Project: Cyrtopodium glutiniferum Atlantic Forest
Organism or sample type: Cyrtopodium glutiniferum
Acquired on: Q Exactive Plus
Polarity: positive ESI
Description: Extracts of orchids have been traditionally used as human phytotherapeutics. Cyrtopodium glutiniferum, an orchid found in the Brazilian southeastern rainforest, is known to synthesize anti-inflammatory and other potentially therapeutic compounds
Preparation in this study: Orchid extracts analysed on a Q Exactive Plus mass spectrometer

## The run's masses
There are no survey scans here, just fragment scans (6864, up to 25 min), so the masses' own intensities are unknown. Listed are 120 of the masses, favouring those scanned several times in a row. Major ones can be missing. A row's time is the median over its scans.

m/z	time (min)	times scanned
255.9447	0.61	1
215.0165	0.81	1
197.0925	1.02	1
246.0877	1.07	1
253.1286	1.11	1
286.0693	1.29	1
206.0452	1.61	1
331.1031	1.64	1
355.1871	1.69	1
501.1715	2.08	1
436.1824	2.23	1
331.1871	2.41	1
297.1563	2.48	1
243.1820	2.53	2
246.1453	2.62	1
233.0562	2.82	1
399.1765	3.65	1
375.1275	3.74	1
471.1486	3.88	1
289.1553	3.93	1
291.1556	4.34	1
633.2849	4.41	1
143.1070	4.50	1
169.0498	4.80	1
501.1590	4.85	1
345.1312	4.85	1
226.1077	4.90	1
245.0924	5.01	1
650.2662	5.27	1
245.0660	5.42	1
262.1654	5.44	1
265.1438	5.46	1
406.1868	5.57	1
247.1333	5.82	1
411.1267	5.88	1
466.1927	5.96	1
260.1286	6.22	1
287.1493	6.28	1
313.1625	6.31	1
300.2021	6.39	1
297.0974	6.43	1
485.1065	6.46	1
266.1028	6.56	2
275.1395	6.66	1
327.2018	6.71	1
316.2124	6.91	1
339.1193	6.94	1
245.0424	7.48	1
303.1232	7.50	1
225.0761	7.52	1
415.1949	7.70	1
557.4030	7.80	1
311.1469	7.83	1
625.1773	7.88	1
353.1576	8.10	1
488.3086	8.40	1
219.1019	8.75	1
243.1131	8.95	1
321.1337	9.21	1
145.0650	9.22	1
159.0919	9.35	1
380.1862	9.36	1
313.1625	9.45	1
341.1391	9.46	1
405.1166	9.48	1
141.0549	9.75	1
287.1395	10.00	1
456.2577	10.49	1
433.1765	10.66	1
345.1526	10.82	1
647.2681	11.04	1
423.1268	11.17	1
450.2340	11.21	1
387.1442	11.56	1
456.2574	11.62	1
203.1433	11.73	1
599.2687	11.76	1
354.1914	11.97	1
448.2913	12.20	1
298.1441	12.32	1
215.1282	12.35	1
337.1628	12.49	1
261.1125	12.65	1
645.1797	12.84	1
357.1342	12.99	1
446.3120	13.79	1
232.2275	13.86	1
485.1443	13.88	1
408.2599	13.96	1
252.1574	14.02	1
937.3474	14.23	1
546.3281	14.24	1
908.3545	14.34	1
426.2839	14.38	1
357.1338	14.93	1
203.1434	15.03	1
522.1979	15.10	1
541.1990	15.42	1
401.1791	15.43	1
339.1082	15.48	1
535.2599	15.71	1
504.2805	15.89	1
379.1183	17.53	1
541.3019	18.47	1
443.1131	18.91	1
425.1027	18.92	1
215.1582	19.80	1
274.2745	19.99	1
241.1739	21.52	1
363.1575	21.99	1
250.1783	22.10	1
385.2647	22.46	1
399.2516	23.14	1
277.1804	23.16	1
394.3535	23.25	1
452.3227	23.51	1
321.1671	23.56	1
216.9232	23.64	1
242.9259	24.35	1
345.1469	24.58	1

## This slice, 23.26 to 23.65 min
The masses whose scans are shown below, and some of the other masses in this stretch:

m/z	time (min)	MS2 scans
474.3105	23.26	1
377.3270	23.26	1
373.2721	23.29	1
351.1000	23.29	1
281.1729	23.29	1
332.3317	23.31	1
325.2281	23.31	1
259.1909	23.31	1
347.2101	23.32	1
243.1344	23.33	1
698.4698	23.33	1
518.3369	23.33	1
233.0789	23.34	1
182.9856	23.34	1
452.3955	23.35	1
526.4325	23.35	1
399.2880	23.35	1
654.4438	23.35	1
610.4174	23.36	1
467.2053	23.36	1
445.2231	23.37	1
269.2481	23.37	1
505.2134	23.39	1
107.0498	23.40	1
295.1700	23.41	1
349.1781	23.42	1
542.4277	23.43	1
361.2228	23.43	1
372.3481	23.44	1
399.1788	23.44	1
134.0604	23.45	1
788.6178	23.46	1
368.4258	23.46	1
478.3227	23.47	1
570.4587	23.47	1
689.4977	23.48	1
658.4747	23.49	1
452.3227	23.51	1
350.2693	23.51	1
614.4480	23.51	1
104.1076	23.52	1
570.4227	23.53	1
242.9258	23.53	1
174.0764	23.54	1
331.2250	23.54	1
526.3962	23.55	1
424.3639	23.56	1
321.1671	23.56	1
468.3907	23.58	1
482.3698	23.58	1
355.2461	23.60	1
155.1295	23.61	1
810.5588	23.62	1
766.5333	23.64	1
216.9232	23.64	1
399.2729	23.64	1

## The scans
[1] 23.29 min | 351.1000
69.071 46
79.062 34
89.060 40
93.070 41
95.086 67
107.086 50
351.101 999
Likely formula C19H20O4 ([M+K]+, ion C19H20KO4+). This ion alone may not settle the call. Confidence 0.90.
Assigned peaks:
351.101: precursor
107.086: C8H11+
95.086: C7H11+
93.070: C7H9+
69.071: C5H9+

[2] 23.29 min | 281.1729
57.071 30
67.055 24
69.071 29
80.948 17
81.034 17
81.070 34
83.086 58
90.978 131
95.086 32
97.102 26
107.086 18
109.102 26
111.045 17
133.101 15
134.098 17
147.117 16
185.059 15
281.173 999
Likely formula C14H26O4 ([M+Na]+, ion C14H26NaO4+). This ion alone may not settle the call. Confidence 0.93.
Assigned peaks:
281.173: precursor
147.117: C11H15+
133.101: C10H13+
111.045: C6H7O2+
109.102: C8H13+
107.086: C8H11+
97.102: C7H13+
95.086: C7H11+
83.086: C6H11+
81.070: C6H9+
81.034: C5H5O+
69.071: C5H9+
67.055: C5H7+
57.071: C4H9+

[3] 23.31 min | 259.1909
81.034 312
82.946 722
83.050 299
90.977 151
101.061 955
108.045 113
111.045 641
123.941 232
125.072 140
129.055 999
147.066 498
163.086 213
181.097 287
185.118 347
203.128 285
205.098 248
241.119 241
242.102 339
Appears at about the same time as scan 2, and the two masses fit one molecule, C14H26O4, as [M+Na]+ there and [M+H]+ here. So this ion is probably C14H27O4+.
Assigned peaks:
203.128: C10H19O4+ (loss of C4H8)
185.118: C10H17O3+ (loss of C4H10O)
147.066: C6H11O4+
129.055: C6H9O3+
111.045: C6H7O2+
101.061: C5H9O2+
83.050: C5H7O+
81.034: C5H5O+
Chance of each structure for C14H26O4 [M+H]+:
dibutyladipate, CCCCOC(=O)CCCCC(=O)OCCCC 15%
Diisobutyl adipate, CC(C)COC(=O)CCCCC(=O)OCC(C)C 11%
none of these 74%

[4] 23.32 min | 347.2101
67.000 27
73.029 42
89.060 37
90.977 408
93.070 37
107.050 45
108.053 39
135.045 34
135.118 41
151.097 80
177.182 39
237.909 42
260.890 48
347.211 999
Ion formula C21H28N2NaO+; adduct and structure open. This ion alone may not settle the call.

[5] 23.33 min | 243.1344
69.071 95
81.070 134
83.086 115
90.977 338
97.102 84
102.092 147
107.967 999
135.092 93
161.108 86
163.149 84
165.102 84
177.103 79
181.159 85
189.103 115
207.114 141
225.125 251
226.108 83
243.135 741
Tentative composition C11H19N2O4+.

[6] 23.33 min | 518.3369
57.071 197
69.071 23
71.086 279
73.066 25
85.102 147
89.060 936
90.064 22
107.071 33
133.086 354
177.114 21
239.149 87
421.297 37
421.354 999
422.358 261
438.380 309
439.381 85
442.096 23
Tentatively CCCCCCCCCCCCCOCCOCCOCCOCCOCCOS(=O)(=O)O or a related isomer (C23H48O9S, [M+NH4]+). Confidence 0.65. Likely class: Organic sulfuric acids and derivatives. This scan alone may not settle the call.
Assigned peaks:
421.354: C23H49O6+ (loss of H3NO3S)
133.086: C6H13O3+
89.060: C4H9O2+
85.102: C6H13+
71.086: C5H11+
57.071: C4H9+

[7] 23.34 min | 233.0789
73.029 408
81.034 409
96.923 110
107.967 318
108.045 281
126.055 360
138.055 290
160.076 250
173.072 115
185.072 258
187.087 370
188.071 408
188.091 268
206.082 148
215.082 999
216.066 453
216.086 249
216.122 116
Ion formula C11H14NaO4+; adduct and structure open. This ion alone may not settle the call. Much of the strong signal is not assigned to this ion.

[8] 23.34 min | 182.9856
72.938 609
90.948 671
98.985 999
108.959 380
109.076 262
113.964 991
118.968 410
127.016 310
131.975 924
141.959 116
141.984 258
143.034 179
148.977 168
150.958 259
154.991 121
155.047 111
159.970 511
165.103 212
Losses from the precursor: CO to 154.991. Formula: undetermined. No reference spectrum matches.

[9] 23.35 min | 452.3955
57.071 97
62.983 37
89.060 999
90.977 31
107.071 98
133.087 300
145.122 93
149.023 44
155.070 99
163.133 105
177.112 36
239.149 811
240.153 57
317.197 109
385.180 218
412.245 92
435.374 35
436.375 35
[M+NH4]+ of C24H50O6; probably CCCCCCCCCCCCCCOCCOCCOCCOCCOCCO or a near isomer. Confidence 0.72. Likely class: Organooxygen compounds.
Assigned peaks:
239.149: C10H23O6+
163.133: C8H19O3+
155.070: C8H11O3+
145.122: C8H17O2+
107.071: C4H11O3+
57.071: C4H9+

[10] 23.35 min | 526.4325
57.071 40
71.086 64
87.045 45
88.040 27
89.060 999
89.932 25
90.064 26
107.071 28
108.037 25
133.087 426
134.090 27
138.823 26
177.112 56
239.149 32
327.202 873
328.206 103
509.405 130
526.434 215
Likely formula C27H56O8 ([M+NH4]+, ion C27H60NO8+). Confidence 0.89. Likely class: Organooxygen compounds.
Assigned peaks:
526.434: precursor
87.045: C4H7O2+
71.086: C5H11+
57.071: C4H9+
Chance of each structure for C27H56O8 [M+NH4]+:
CCCCCCCCCCCCCOCCOCCOCCOCCOCCOCCOCCO 12%
CCCCCCCCCCCC(C)OCCOCCOCCOCCOCCOCCOCCO (in silico) 6%
none of these 82%

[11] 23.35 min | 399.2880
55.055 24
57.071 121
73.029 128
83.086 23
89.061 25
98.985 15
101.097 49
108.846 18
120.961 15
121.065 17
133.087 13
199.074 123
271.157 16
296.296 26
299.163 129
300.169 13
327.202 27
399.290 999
Small ions: 133.087 C6H13O3+, 121.065 C8H9O+, 101.097 C6H13O+, 89.061 C4H9O2+, 83.086 C6H11+, 73.029 C3H5O2+. Candidate ion formulas, none certain: C24H40NaO3+, score 0.32. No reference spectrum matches.

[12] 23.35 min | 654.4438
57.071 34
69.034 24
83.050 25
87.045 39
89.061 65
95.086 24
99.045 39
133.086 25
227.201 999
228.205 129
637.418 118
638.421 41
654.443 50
Likely formula C32H60O12 ([M+NH4]+, ion C32H64NO12+). Confidence 0.88.
Assigned peaks:
654.443: precursor
637.418: C32H61O12+ (loss of NH3)
227.201: C14H27O2+
89.061: C4H9O2+
Chance of each structure for C32H60O12 [M+NH4]+:
CCCCCCCCCCCC(=O)OCCOCCOCCOCCOCCOCCOCCOC(=O)CCCCC(=O)O 10%
CCCCCCCCCCCC(=O)OCCOCCOCCOCCOCCOCCOCCOC1COC2C(O)COC12 (in silico) 3%
none of these 87%

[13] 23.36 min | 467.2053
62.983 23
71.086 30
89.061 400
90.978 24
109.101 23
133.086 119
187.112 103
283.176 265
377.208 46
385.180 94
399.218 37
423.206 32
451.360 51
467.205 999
Tentative composition C25H32NaO7+. Confidence 0.89. Likely class: Prenol lipids. This ion alone may not settle the call.
Assigned peaks:
467.205: precursor
399.218: C24H31O5+ (loss of CHNaO2)
187.112: C13H15O+
109.101: C8H13+
71.086: C5H11+

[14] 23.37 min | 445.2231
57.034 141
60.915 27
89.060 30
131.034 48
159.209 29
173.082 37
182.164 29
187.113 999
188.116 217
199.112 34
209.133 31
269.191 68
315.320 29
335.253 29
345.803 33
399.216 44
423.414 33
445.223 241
Likely formula C25H32O7 ([M+H]+, ion C25H33O7+). Confidence 0.73. Likely class: Prenol lipids.
Assigned peaks:
445.223: precursor
269.191: C19H25O+
187.113: C13H15O+
131.034: C5H7O4+
57.034: C3H5O+

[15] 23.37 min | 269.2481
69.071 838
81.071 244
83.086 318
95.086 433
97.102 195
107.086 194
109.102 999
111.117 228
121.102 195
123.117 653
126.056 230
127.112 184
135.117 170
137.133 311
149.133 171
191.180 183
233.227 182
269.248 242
Likely formula C17H32O2 ([M+H]+, ion C17H33O2+). Confidence 0.86.
Assigned peaks:
269.248: precursor
233.227: C17H29+ (loss of 2 H2O)
191.180: C14H23+
137.133: C10H17+
135.117: C10H15+
127.112: C8H15O+
123.117: C9H15+
121.102: C9H13+
111.117: C8H15+
109.102: C8H13+
107.086: C8H11+
97.102: C7H13+
95.086: C7H11+
83.086: C6H11+
81.071: C6H9+
69.071: C5H9+
Chance of each structure for C17H32O2 [M+H]+:
CC(O)CC1C(C)(O)CCC2C(C)(C)CCCC21C 16%
none of these 84%

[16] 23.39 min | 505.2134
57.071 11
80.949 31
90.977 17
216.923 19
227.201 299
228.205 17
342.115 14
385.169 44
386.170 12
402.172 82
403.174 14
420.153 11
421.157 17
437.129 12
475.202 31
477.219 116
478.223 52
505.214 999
Losses from the precursor: CO to 477.219. Candidate ion formulas, none certain: C32H29N2O4+, score 0.35. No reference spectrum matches.

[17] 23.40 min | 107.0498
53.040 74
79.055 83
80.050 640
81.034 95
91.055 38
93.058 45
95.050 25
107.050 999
Ion formula C7H7O+; adduct and structure open.

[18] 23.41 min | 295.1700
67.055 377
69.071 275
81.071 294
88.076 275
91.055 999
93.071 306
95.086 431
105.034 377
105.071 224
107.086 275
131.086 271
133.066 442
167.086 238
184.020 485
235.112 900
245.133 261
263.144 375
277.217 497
Tentative composition C20H23O2+. Confidence 0.78.
Assigned peaks:
263.144: C19H19O+ (loss of CH4O)
245.133: C19H17+
235.112: C17H15O+ (loss of C3H8O)
167.086: C13H11+
133.066: C9H9O+
131.086: C10H11+
107.086: C8H11+
105.071: C8H9+
105.034: C7H5O+
95.086: C7H11+
93.071: C7H9+
91.055: C7H7+
81.071: C6H9+
69.071: C5H9+
67.055: C5H7+

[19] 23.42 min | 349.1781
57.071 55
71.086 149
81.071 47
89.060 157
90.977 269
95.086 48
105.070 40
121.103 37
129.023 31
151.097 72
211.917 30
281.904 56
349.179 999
Tentative composition C18H30KO4+. This spectrum alone may not be enough to confirm it. Confidence 0.64.
Assigned peaks:
349.179: precursor
151.097: C6H15O4+
121.103: C9H13+
105.070: C8H9+
95.086: C7H11+
81.071: C6H9+
71.086: C5H11+
57.071: C4H9+

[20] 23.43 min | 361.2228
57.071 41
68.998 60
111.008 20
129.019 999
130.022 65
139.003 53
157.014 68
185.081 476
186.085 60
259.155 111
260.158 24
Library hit: Tributyl citrate; C18H32O7; [M+H]+; CCCCOC(=O)CC(O)(CC(=O)OCCCC)C(=O)OCCCC. Class: Organic acids and derivatives > Carboxylic acids and derivatives.
Assigned peaks:
185.081: C9H13O4+
157.014: C6H5O5+
129.019: C5H5O4+
111.008: C5H3O3+
68.998: C3HO2+
57.071: C4H9+

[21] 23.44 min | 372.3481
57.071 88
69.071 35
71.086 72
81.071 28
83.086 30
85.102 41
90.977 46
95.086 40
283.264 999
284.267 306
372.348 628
[M]+ of C22H46NO3; probably 2-hexadecanoyloxyethyl-(2-hydroxyethyl)-dimethylazanium, CCCCCCCCCCCCCCCC(=O)OCC[N+](C)(C)CCO or a near isomer. Confidence 0.78.
Assigned peaks:
372.348: precursor
283.264: C18H35O2+ (loss of C4H11NO)
95.086: C7H11+
85.102: C6H13+
71.086: C5H11+
57.071: C4H9+

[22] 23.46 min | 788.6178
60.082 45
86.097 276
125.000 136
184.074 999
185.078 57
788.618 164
phosphatidylcholine; PC 36:1; C44H86NO8P; [M+H]+. Only the total of carbons and double bonds is known.
Assigned peaks:
788.618: precursor
184.074: C5H15NO4P+
125.000: C2H6O4P+
86.097: C5H12N+
60.082: C3H10N+

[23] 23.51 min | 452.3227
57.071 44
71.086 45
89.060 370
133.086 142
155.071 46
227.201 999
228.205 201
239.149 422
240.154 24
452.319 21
Tentative composition C22H46NO8+. Confidence 0.51.
Assigned peaks:
452.319: precursor
239.149: C10H23O6+
227.201: C14H27O2+
155.071: C8H11O3+
133.086: C6H13O3+
89.060: C4H9O2+
71.086: C5H11+
57.071: C4H9+

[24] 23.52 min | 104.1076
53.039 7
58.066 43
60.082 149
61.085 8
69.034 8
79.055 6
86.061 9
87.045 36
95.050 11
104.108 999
Ion formula C5H14NO+; adduct and structure open. Confidence 0.99. Likely class: Organonitrogen compounds. Possibly formed in the source.
Assigned peaks:
104.108: precursor
60.082: C3H10N+ (loss of C2H4O)
58.066: C3H8N+ (loss of C2H6O)
53.039: C4H5+

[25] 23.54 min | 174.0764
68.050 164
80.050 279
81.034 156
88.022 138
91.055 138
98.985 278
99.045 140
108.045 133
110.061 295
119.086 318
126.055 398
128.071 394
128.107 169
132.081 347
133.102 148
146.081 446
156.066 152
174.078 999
Tentative composition C7H12NO4+. Confidence 0.82.
Assigned peaks:
174.078: precursor
156.066: C7H10NO3+ (loss of H2O)
146.081: C6H12NO3+ (loss of CO)
128.071: C6H10NO2+ (loss of CH2O2)
126.055: C6H8NO2+ (loss of CH4O2)
110.061: C6H8NO+ (loss of CH2O2 + H2O)
108.045: C6H6NO+
99.045: C5H7O2+ (loss of C2H5NO2)
81.034: C5H5O+ (loss of C2H7NO3)
80.050: C5H6N+ (loss of C2H6O4)
68.050: C4H6N+

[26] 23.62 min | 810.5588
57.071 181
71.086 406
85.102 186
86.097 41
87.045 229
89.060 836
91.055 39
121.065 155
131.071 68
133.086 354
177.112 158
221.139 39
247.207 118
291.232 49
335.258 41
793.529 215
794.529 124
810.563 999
Likely formula C41H76O14 ([M+NH4]+, ion C41H80NO14+). Confidence 0.92.
Assigned peaks:
810.563: precursor
794.529: C40H76NO14+ (loss of CH4)
247.207: C17H27O+
221.139: C10H21O5+
177.112: C8H17O4+
133.086: C6H13O3+
131.071: C6H11O3+
121.065: C8H9O+
91.055: C7H7+
89.060: C4H9O2+
87.045: C4H7O2+
85.102: C6H13+
71.086: C5H11+
57.071: C4H9+
Chance of each structure for C41H76O14 [M+NH4]+:
CCCCCCCCCc1ccc(OCCOCCOCCOCCOCCOCCOCCOCCOCCOCCOCCOCCOCCO)cc1 46%
CCCCCCC(C)(C)c1ccc(OCCOCCOCCOCCOCCOCCOCCOCCOCCOCCOCCOCCOCCO)cc1 7%
CCC(C)CCC(CC)c1ccc(OCCOCCOCCOCCOCCOCCOCCOCCOCCOCCOCCOCCOCCO)cc1 5%
CCCCCC(C)(CC)c1ccc(OCCOCCOCCOCCOCCOCCOCCOCCOCCOCCOCCOCCOCCO)cc1 4%
none of these 38%

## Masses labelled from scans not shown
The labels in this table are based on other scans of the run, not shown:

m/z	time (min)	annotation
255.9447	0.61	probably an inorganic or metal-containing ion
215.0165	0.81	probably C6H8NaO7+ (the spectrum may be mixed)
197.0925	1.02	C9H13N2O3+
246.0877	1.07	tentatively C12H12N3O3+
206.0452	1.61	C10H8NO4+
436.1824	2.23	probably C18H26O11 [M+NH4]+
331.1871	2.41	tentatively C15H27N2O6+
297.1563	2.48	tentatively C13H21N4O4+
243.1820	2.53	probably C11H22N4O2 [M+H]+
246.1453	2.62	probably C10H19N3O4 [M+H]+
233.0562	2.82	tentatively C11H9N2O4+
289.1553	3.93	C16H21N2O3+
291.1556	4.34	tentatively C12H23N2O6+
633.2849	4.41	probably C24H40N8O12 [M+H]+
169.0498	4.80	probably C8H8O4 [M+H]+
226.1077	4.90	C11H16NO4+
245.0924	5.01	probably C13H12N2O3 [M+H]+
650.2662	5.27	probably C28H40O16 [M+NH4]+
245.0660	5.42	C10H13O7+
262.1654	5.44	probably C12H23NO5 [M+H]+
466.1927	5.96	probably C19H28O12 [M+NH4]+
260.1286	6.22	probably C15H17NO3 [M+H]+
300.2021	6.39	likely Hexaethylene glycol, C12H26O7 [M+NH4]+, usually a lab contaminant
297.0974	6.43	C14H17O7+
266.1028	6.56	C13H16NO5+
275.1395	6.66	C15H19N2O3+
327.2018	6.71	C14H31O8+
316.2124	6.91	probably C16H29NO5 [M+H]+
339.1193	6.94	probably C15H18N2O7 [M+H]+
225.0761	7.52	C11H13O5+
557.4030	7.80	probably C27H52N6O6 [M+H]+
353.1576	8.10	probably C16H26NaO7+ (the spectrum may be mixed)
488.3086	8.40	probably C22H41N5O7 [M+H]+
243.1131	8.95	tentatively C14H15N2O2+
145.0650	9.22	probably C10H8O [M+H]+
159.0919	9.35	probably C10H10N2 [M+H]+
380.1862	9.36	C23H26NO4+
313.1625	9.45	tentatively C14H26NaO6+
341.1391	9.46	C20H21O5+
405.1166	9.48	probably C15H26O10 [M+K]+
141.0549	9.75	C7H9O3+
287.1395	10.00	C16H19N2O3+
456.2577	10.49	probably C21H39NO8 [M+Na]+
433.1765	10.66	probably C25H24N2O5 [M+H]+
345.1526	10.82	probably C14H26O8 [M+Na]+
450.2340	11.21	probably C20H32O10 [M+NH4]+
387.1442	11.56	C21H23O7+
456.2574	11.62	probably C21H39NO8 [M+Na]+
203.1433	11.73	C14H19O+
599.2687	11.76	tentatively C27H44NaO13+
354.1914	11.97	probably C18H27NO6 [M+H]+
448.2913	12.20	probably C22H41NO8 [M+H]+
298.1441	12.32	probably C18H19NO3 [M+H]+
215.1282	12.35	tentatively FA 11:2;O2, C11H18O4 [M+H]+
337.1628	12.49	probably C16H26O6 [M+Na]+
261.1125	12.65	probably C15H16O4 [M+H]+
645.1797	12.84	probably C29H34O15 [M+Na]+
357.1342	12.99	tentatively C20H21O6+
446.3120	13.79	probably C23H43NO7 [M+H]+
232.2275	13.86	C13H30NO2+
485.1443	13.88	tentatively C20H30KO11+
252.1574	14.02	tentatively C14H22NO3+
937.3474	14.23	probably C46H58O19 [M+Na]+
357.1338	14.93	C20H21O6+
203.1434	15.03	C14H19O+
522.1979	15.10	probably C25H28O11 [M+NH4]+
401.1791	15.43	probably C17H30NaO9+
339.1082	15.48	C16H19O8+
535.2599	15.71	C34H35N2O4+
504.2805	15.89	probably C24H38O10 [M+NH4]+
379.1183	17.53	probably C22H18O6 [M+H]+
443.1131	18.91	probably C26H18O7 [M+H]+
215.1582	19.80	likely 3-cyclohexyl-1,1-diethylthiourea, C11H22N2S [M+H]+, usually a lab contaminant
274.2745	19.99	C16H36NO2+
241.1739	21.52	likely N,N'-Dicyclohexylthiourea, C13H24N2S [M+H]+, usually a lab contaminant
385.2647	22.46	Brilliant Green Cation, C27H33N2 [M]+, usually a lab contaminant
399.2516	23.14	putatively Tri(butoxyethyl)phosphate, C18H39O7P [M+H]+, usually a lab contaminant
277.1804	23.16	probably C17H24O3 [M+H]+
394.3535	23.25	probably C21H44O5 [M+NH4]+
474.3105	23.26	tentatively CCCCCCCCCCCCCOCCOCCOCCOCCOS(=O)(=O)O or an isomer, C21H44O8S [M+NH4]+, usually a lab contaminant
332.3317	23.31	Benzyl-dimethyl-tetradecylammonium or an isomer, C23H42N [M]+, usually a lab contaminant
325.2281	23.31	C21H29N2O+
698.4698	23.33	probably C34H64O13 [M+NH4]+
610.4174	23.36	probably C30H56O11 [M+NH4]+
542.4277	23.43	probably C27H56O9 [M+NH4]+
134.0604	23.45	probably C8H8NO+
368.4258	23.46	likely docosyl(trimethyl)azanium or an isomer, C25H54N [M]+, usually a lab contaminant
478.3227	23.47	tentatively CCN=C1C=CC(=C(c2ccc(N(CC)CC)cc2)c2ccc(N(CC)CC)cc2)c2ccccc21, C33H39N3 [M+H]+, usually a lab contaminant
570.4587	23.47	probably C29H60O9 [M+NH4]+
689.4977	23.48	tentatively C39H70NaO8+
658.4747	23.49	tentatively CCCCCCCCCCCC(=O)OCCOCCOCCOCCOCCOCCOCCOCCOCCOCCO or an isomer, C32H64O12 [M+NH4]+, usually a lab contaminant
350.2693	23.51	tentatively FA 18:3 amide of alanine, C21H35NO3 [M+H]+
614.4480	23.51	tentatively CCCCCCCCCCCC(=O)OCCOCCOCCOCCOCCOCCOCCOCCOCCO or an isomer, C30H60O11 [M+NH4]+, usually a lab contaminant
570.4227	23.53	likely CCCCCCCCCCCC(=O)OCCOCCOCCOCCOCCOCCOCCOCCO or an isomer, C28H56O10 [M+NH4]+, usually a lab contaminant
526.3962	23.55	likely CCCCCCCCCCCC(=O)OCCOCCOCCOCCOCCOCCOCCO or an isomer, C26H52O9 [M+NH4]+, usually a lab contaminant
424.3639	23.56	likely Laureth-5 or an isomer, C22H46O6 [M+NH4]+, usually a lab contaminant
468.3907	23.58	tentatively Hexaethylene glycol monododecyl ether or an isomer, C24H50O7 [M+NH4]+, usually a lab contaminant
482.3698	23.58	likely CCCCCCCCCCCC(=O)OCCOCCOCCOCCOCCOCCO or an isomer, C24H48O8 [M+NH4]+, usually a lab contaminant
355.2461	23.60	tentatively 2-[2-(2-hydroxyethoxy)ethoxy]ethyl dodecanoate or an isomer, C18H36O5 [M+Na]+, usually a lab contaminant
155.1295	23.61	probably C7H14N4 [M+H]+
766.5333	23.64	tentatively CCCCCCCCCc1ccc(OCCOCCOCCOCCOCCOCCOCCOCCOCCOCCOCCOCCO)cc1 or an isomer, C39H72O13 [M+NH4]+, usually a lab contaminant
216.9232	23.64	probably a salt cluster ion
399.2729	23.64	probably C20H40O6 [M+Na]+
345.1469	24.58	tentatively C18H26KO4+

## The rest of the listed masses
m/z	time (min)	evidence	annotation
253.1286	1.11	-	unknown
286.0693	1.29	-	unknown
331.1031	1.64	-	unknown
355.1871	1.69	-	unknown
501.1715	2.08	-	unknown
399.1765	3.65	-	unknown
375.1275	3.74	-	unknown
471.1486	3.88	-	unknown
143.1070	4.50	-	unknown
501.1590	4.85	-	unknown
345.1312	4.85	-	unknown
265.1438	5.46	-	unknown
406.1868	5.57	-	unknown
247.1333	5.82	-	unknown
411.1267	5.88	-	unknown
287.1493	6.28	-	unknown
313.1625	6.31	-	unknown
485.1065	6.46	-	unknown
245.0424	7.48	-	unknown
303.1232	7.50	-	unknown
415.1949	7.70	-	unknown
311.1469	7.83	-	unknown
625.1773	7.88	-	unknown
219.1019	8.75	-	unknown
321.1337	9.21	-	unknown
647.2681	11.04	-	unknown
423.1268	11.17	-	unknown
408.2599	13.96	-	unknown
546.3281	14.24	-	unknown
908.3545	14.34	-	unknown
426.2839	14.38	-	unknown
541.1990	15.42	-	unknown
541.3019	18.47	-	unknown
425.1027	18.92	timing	probably [M+H-H2O]+ of the molecule that gives 443.1131 (C26H18O7)
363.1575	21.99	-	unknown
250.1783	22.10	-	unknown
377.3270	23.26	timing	probably [M+H]+ of the molecule that gives 394.3535 (C21H44O5)
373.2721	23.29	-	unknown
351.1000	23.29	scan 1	probably C19H20O4 [M+K]+
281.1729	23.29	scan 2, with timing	probably [M+Na]+ of the molecule that gives 259.1909 (C14H26O4)
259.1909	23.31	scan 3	probably C14H26O4 [M+H]+
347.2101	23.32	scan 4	probably C21H28N2NaO+
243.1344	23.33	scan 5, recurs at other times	tentatively C11H19N2O4+ (perhaps background, or a peak's tail)
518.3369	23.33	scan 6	tentatively CCCCCCCCCCCCCOCCOCCOCCOCCOCCOS(=O)(=O)O or an isomer, C23H48O9S [M+NH4]+, usually a lab contaminant
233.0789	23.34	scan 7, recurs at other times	probably C11H14NaO4+ (the spectrum may be mixed) (perhaps background, or a peak's tail)
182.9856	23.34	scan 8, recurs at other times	unknown (perhaps background, or a peak's tail)
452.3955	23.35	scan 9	likely CCCCCCCCCCCCCCOCCOCCOCCOCCOCCO or an isomer, C24H50O6 [M+NH4]+, usually a lab contaminant
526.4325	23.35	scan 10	probably C27H56O8 [M+NH4]+
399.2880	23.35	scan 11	unknown
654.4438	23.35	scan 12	probably C32H60O12 [M+NH4]+
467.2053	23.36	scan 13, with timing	probably [M+Na]+ of the molecule that gives 445.2231 (C25H32O7)
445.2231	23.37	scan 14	probably C25H32O7 [M+H]+
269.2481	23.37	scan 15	probably C17H32O2 [M+H]+
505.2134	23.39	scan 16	unknown
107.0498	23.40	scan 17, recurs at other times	probably C7H7O+ (perhaps background, or a peak's tail)
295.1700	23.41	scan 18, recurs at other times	tentatively C20H23O2+ (perhaps background, or a peak's tail)
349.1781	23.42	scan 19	tentatively C18H30KO4+
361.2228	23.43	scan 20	putatively Tributyl citrate, C18H32O7 [M+H]+, usually a lab contaminant
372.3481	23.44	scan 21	likely 2-hexadecanoyloxyethyl-(2-hydroxyethyl)-dimethylazanium or an isomer, C22H46NO3 [M]+
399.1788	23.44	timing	probably [M+K]+ of the molecule that gives 361.2228 (putatively Tributyl citrate), usually a lab contaminant
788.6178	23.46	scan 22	PC 36:1, C44H86NO8P [M+H]+
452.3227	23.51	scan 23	tentatively C22H46NO8+
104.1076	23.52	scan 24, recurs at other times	C5H14NO+ (perhaps background, or a peak's tail)
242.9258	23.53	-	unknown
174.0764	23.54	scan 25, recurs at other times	tentatively C7H12NO4+ (perhaps background, or a peak's tail)
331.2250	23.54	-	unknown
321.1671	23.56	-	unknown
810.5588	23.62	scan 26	probably C41H76O14 [M+NH4]+
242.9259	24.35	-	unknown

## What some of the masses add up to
- At 18.91 min, 2 masses probably come from one molecule, C26H18O7: 443.1131 [M+H]+ and 425.1027 [M+H-H2O]+.
- At 23.25 min, 2 masses probably come from one molecule, C21H44O5: 394.3535 [M+NH4]+ and 377.3270 [M+H]+.
- At 23.31 min, 2 masses probably come from one molecule, C14H26O4: 259.1909 [M+H]+ and 281.1729 [M+Na]+.
- At 23.37 min, 2 masses probably come from one molecule, C25H32O7: 445.2231 [M+H]+ and 467.2053 [M+Na]+.
- At 23.43 min, 2 masses probably come from one molecule, putatively Tributyl citrate (C18H32O7), usually a lab contaminant: 361.2228 [M+H]+ and 399.1788 [M+K]+.